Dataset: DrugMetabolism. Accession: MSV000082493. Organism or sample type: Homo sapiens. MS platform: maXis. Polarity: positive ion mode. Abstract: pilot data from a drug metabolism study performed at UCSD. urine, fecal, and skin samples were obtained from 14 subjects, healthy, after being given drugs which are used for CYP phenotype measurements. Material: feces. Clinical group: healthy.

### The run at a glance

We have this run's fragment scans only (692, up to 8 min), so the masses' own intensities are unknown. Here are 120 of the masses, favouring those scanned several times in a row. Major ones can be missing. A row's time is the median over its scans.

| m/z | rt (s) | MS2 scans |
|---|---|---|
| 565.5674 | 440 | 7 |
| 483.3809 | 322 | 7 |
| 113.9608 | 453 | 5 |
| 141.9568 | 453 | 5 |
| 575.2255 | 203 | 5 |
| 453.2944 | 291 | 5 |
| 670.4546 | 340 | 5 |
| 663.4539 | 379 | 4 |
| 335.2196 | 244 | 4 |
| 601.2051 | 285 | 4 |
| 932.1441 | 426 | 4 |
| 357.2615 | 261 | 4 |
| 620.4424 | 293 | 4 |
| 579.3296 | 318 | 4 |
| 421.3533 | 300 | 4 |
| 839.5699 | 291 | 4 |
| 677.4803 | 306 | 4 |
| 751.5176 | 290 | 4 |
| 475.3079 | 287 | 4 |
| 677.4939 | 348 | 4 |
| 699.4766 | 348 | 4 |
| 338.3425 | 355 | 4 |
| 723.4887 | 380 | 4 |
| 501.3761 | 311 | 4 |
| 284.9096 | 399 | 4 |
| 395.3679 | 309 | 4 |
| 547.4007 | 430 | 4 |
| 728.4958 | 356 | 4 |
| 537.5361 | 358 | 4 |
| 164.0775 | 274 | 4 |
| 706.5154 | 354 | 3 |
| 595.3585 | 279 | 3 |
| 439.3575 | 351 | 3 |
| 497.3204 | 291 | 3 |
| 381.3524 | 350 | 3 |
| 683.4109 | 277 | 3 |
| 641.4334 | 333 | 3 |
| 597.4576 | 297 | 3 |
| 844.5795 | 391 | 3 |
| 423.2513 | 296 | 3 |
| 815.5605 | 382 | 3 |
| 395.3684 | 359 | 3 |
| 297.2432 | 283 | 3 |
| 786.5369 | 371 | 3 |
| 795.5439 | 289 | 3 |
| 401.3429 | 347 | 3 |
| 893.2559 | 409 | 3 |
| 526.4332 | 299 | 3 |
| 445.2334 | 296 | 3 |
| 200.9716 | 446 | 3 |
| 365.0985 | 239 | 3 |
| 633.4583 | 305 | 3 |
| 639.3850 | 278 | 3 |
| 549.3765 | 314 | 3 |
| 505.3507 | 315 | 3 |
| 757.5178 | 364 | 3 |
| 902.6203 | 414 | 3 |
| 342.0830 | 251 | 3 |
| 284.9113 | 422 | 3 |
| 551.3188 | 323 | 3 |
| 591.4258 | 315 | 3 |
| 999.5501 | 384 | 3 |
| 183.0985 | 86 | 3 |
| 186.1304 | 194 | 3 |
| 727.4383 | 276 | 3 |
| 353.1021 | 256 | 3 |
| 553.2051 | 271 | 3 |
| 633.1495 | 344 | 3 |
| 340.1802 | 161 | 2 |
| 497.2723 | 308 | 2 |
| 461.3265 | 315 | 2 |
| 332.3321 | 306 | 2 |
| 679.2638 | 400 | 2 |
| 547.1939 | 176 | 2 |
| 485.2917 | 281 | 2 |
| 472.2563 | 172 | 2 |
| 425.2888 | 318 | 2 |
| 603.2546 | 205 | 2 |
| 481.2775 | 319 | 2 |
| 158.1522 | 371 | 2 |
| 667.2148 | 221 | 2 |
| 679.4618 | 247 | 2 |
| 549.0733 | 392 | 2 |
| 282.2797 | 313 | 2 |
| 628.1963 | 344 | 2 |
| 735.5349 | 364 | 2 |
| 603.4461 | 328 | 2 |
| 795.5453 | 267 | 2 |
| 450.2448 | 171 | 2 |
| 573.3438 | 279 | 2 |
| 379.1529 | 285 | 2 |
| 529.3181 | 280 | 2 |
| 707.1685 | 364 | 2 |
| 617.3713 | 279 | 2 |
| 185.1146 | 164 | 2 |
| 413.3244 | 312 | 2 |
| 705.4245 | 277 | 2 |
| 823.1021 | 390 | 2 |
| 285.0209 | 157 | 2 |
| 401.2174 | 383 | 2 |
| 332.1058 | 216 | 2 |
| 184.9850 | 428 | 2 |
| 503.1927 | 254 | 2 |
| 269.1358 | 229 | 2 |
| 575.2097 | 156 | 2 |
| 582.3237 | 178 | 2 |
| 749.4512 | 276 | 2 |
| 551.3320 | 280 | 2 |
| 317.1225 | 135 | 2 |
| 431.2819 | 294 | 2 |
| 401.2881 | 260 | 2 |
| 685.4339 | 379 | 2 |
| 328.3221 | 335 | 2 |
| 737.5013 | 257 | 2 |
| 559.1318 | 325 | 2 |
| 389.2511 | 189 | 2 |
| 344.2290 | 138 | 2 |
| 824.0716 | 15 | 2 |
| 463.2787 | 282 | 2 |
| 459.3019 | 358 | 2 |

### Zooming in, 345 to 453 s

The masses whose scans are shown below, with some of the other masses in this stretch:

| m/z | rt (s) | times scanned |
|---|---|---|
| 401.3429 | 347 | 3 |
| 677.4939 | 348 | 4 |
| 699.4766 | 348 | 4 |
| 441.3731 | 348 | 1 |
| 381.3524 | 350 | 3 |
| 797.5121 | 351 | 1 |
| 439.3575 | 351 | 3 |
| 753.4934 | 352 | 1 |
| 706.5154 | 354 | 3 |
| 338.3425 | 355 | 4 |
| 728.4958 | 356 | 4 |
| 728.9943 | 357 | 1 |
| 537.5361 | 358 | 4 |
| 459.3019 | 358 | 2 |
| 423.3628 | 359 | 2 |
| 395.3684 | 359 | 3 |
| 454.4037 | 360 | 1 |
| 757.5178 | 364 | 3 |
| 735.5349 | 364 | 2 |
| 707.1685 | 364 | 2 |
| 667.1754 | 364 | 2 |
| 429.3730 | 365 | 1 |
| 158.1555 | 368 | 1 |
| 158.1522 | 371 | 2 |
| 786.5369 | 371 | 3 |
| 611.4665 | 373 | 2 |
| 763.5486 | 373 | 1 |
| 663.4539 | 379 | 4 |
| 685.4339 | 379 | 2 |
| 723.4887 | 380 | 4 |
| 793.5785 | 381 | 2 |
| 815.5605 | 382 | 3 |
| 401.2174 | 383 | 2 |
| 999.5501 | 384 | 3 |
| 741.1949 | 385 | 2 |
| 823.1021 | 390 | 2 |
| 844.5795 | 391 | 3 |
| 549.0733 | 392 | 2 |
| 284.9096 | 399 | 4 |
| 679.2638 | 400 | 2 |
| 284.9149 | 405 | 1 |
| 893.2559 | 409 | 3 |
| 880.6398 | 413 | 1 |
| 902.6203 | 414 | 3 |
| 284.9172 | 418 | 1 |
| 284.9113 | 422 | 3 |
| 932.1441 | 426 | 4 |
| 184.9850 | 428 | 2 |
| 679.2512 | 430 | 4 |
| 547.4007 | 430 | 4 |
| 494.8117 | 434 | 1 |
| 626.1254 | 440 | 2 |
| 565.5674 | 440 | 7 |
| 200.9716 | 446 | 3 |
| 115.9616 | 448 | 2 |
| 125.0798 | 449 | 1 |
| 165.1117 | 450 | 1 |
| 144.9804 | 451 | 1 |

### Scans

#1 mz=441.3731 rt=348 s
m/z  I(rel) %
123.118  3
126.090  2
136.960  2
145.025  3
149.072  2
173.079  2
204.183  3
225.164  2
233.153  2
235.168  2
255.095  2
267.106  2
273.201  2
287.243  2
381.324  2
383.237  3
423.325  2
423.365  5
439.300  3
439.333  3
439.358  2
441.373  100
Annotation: Ion formula probably C30H49O2+.

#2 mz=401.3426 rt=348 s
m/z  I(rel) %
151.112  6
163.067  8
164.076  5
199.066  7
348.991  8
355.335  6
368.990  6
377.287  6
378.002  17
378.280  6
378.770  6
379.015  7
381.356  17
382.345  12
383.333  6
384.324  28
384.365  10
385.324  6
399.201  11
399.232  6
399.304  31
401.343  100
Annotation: Ion formula probably C27H45O2+. A better scan would help confirm this. Some main peaks are unassigned, so the spectrum may be mixed.

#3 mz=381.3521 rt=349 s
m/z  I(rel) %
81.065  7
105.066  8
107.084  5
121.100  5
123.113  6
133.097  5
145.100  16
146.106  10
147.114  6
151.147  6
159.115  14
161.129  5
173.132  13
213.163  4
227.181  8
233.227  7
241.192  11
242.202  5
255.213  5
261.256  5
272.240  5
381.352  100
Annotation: Ion formula probably C28H45+. Confidence 0.80.
Ranked candidates for C28H44 [M+H]+:
  CC(C)C(C)C=CC(C)C1CCC2C3=CCC4CC=CCC4(C)C3CCC21C (0.14)
  C=C(CCC(C)C1CCC2C3CC=C4C=CCCC4(C)C3CCC12C)C(C)C (0.09)
  CC(C)CC=CC(C)C1CCC2C3=CC=C4CC(C)CCC4(C)C3CCC21C (0.08)
  not listed (0.69)
Annotated peaks:
  107.084: C8H11+
  121.100: C9H13+
  145.100: C11H13+
  151.147: C11H19+
  159.115: C12H15+
  173.132: C13H17+
  213.163: C16H21+
  227.181: C17H23+
  233.227: C17H29+
  241.192: C18H25+
  261.256: C19H33+
  381.352: C28H45+ (precursor)

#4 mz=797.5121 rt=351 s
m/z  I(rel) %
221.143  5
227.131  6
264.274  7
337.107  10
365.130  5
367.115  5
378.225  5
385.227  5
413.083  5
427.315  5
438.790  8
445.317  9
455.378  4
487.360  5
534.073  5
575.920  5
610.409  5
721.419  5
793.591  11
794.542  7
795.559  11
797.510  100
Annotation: Ion formula probably C45H75NaO8P+. Another ion of the same compound would help confirm this.

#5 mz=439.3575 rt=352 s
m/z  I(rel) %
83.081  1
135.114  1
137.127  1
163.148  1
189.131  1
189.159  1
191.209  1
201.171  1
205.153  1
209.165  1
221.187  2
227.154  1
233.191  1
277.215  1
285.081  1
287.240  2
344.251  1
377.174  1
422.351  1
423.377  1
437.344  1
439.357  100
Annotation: Ion formula probably C30H47O2+.

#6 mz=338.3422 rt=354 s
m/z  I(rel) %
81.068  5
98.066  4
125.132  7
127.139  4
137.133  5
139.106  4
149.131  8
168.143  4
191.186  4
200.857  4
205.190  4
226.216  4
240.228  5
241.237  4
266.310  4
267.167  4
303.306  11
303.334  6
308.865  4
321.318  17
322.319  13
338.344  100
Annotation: Ion formula probably C22H44NO+.

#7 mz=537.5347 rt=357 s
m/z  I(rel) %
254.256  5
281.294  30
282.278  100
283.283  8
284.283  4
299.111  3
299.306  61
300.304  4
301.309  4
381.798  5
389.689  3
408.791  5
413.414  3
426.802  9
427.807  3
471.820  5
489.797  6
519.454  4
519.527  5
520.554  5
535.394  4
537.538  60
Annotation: [M+H]+ of C34H68N2O2; a weak lead is N-[2-(hexadecanoylamino)ethyl]hexadecanamide, CCCCCCCCCCCCCCCC(=O)NCCNC(=O)CCCCCCCCCCCCCCC or something close to it. Confidence 0.63. Likely class: Fatty Acyls.
Annotated peaks:
  281.294: C18H37N2+
  282.278: C18H36NO+
  299.306: C18H39N2O+
  519.527: C34H67N2O+ (H2O lost)
  537.538: C34H69N2O2+ (precursor)

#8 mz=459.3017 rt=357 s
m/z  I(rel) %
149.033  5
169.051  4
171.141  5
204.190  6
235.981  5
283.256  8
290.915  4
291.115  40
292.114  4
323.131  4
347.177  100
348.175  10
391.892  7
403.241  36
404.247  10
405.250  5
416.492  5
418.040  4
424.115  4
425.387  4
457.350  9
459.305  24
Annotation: Ion C28H44O3P+, likely [M+H]+ of C28H43O3P; structure open. Confidence 0.89. Likely class: Benzene and substituted derivatives. A better scan would help confirm this.
Ranked candidates for C28H43O3P [M+H]+:
  bis(2,4-ditert-butylphenyl) hydrogen phosphite, CC(C)(C)c1ccc(OP(O)Oc2ccc(C(C)(C)C)cc2C(C)(C)C)c(C(C)(C)C)c1 (0.48)
  bis(2,6-ditert-butylphenyl) hydrogen phosphite, CC(C)(C)c1cccc(C(C)(C)C)c1OP(O)Oc1c(C(C)(C)C)cccc1C(C)(C)C (0.03)
  not listed (0.49)
Annotated peaks:
  291.115: C16H20O3P+
  347.177: C20H28O3P+
  403.241: C24H36O3P+ (C4H8 lost)
  459.305: C28H44O3P+ (precursor)

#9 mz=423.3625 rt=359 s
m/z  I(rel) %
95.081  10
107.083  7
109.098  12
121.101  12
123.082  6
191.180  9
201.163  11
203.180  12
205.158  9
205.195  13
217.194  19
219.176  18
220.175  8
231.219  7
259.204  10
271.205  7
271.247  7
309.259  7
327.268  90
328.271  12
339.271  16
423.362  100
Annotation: Ion C30H47O+, likely [M+H]+ of C30H46O; structure open. Confidence 0.80.
Annotated peaks:
  107.083: C8H11+
  121.101: C9H13+
  191.180: C14H23+
  201.163: C15H21+
  203.180: C15H23+
  205.158: C14H21O+
  205.195: C15H25+
  217.194: C16H25+
  219.176: C15H23O+
  259.204: C18H27O+
  271.205: C19H27O+
  309.259: C23H33+
  327.268: C23H35O+ (C7H12 lost)
  423.362: C30H47O+ (precursor)

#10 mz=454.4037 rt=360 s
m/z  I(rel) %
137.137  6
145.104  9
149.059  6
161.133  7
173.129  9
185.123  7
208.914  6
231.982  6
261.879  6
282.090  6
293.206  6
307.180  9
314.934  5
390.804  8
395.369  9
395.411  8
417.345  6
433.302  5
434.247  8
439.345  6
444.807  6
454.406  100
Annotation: Ion formula probably C31H52NO+. Another ion of the same compound would help confirm this.

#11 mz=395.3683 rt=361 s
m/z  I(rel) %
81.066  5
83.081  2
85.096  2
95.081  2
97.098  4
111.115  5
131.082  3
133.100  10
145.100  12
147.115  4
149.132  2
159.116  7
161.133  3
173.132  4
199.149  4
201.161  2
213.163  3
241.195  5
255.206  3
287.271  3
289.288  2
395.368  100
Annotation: Ion formula probably C29H47+. Confidence 0.88. Likely class: Steroids and steroid derivatives.
Ranked candidates:
  Ikshusterol, CCC(CCC(C)C1CCC2C3C(O)C=C4CC(O)CCC4(C)C3CCC12C)C(C)C as [M+H-2H2O]+ (0.19)
  Stigmast-4-ene-3,6-diol, CCC(CCC(C)C1CCC2C3CC(O)C4=CC(O)CCC4(C)C3CCC12C)C(C)C as [M+H-2H2O]+ (0.04)
  CCC(CCC(C)C1CCC2C3C=CC4=CC=CCC4(C)C3CCC12C)C(C)C as [M+H]+ (0.04)
  not listed (0.73)
Annotated peaks:
  133.100: C10H13+
  145.100: C11H13+
  147.115: C11H15+
  149.132: C11H17+
  159.116: C12H15+
  161.133: C12H17+
  173.132: C13H17+
  199.149: C15H19+
  201.161: C15H21+
  213.163: C16H21+
  241.195: C18H25+
  287.271: C21H35+
  289.288: C21H37+
  395.368: C29H47+ (precursor)

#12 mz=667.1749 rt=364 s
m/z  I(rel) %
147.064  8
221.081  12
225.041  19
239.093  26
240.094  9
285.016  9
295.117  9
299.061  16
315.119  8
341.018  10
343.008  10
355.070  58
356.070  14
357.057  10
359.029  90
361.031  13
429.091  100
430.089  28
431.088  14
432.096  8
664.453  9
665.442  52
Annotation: Likely siloxane background ion. A better scan would help confirm this. Confidence 0.93.

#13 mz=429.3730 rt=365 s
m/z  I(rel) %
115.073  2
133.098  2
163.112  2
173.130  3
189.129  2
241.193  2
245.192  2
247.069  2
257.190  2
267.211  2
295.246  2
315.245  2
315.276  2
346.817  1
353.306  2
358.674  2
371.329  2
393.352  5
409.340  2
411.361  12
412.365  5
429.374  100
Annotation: The ion is C29H49O2+.

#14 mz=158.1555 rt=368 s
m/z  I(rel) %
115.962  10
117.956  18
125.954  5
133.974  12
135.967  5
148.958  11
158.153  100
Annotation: Ion formula probably C9H20NO+. A better scan would help confirm this.

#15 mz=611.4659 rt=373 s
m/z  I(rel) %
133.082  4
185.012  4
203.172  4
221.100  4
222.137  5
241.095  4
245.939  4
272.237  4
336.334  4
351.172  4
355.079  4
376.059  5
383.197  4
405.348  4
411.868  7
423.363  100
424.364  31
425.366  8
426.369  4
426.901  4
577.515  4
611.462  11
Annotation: Ion C39H63O5+, likely [M+H]+ of C39H62O5; structure open. Confidence 0.81. Likely class: Prenol lipids. A better scan would help confirm this.
Annotated peaks:
  423.363: C30H47O+
  611.462: C39H63O5+ (precursor)

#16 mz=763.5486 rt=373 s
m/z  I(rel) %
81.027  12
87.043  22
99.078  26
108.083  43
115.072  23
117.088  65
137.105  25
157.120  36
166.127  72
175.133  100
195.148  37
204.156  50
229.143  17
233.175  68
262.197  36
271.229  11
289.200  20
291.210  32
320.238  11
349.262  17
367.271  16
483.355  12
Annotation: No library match. Formula: undetermined. By mass alone: 87.043 C4H7O2+.

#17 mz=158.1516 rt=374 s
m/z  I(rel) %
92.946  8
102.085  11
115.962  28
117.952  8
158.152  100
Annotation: Likely inorganic or metal-containing ion. A better scan would help confirm this. Confidence 0.77.

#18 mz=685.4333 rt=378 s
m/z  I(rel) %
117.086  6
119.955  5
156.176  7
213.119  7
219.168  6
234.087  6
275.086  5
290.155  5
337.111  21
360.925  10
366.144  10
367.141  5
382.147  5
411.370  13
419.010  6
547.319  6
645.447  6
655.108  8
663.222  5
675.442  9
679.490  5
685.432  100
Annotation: The ion is C42H63NaO4P+. Another ion of the same compound would help confirm this.

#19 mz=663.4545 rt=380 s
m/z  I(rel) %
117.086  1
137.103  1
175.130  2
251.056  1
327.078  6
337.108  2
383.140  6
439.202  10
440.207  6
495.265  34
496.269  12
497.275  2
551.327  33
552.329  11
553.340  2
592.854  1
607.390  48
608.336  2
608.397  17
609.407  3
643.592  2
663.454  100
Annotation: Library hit: Tris(2,4-di-tert-butylphenyl)phosphate; C42H63O4P; [M+H]+; CC(C)(C)c1ccc(OP(=O)(Oc2ccc(C(C)(C)C)cc2C(C)(C)C)Oc2ccc(C(C)(C)C)cc2C(C)(C)C)c(C(C)(C)C)c1. Compound class: Organic phosphoric acids and derivatives.
Annotated peaks:
  383.140: C22H24O4P+
  439.202: C26H32O4P+
  495.265: C30H40O4P+
  551.327: C34H48O4P+
  553.340: C34H50O4P+
  607.390: C38H56O4P+ (C4H8 lost)
  663.454: C42H64O4P+ (precursor)

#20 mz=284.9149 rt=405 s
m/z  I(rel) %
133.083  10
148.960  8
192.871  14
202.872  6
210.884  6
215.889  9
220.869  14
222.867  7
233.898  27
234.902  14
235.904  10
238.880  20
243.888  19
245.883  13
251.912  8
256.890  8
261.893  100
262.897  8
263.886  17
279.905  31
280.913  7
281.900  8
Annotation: Likely inorganic or metal-containing ion. A better scan would help confirm this. Confidence 0.78.

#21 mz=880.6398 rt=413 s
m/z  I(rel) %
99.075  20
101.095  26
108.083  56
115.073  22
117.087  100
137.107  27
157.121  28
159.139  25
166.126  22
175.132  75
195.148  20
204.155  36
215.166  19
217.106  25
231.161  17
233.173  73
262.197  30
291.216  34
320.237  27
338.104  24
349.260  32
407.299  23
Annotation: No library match. Formula: undetermined. By mass alone: 159.139 C9H19O2+.

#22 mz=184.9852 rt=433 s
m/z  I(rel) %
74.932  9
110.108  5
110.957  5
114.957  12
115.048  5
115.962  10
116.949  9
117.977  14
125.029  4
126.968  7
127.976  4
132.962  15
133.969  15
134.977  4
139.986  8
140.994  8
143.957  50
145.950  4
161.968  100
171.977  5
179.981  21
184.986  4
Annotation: Likely inorganic or metal-containing ion. A better scan would help confirm this. Confidence 0.78.

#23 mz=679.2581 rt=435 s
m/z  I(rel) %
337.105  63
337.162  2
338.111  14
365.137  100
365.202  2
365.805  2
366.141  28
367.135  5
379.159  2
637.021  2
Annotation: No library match. Candidate ion formulas, none certain: C33H43O15+ 0.52. If right, neutral C33H42O15, [M+H]+. Assuming C33H43O15+: peaks explained: 365.137 C22H21O5+, 337.105 C20H17O5+.

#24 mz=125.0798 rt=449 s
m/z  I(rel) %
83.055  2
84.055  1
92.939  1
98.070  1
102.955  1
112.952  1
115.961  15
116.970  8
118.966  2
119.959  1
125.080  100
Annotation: Likely inorganic or metal-containing ion. Confidence 0.80.

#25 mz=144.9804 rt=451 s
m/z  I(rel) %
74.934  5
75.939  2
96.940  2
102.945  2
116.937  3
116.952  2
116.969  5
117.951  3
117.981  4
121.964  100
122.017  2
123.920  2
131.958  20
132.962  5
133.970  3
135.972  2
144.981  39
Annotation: Likely inorganic or metal-containing ion. Confidence 0.80.

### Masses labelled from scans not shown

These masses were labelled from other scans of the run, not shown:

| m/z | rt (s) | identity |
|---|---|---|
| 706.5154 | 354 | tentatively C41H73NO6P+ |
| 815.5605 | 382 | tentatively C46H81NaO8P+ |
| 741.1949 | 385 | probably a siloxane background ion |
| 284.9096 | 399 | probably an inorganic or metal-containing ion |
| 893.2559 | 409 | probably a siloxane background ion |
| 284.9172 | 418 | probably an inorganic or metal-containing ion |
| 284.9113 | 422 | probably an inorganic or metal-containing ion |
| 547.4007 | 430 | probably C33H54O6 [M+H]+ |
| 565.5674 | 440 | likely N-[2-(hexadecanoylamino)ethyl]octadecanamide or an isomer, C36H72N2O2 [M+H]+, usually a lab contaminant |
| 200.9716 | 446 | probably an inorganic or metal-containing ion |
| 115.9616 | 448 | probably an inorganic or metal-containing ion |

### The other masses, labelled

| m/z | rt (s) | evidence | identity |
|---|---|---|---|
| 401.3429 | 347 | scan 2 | tentatively C27H45O2+ (the spectrum may be mixed) |
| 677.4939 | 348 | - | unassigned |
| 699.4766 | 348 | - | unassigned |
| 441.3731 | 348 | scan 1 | tentatively C30H49O2+ |
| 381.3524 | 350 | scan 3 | tentatively C28H45+ |
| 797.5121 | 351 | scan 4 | tentatively C45H75NaO8P+ |
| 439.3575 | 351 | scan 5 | tentatively C30H47O2+ |
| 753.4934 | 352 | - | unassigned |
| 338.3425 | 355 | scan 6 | tentatively C22H44NO+ |
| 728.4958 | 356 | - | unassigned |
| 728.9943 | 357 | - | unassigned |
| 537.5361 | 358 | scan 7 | tentatively N-[2-(hexadecanoylamino)ethyl]hexadecanamide or an isomer, C34H68N2O2 [M+H]+, usually a lab contaminant |
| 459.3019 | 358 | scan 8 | probably C28H43O3P [M+H]+ |
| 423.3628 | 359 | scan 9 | probably C30H46O [M+H]+ |
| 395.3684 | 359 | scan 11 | tentatively C29H47+ |
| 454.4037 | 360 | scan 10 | tentatively C31H52NO+ |
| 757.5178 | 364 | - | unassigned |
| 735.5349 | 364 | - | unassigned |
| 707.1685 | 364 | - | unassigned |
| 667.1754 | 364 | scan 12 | probably a siloxane background ion |
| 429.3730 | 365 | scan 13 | probably C29H49O2+ |
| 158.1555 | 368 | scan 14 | tentatively C9H20NO+ |
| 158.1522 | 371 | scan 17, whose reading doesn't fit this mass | unassigned |
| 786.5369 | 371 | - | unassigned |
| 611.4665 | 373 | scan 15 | probably C39H62O5 [M+H]+ |
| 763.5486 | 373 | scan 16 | unassigned |
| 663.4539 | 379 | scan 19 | putatively Tris(2,4-di-tert-butylphenyl)phosphate, C42H63O4P [M+H]+, usually a lab contaminant |
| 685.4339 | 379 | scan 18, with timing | probably [M+Na]+ of the molecule that gives 663.4539 (putatively Tris(2,4-di-tert-butylphenyl)phosphate), usually a lab contaminant |
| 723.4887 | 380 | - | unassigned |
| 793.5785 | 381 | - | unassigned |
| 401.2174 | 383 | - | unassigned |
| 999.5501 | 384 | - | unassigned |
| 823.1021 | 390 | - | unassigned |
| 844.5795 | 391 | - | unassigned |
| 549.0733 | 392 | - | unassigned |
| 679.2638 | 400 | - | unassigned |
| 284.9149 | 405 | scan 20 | probably an inorganic or metal-containing ion |
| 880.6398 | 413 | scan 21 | unassigned |
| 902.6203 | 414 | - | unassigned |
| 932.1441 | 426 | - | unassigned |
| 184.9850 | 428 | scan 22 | probably an inorganic or metal-containing ion |
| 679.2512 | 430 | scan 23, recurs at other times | unassigned (perhaps background, or a peak's tail) |
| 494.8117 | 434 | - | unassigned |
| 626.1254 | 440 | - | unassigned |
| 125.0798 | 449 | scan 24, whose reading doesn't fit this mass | unassigned |
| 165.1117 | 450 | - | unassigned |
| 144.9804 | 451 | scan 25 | probably an inorganic or metal-containing ion |

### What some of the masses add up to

- At 379 s, 2 masses probably come from one molecule, putatively Tris(2,4-di-tert-butylphenyl)phosphate (C42H63O4P), usually a lab contaminant: 663.4539 [M+H]+ and 685.4339 [M+Na]+.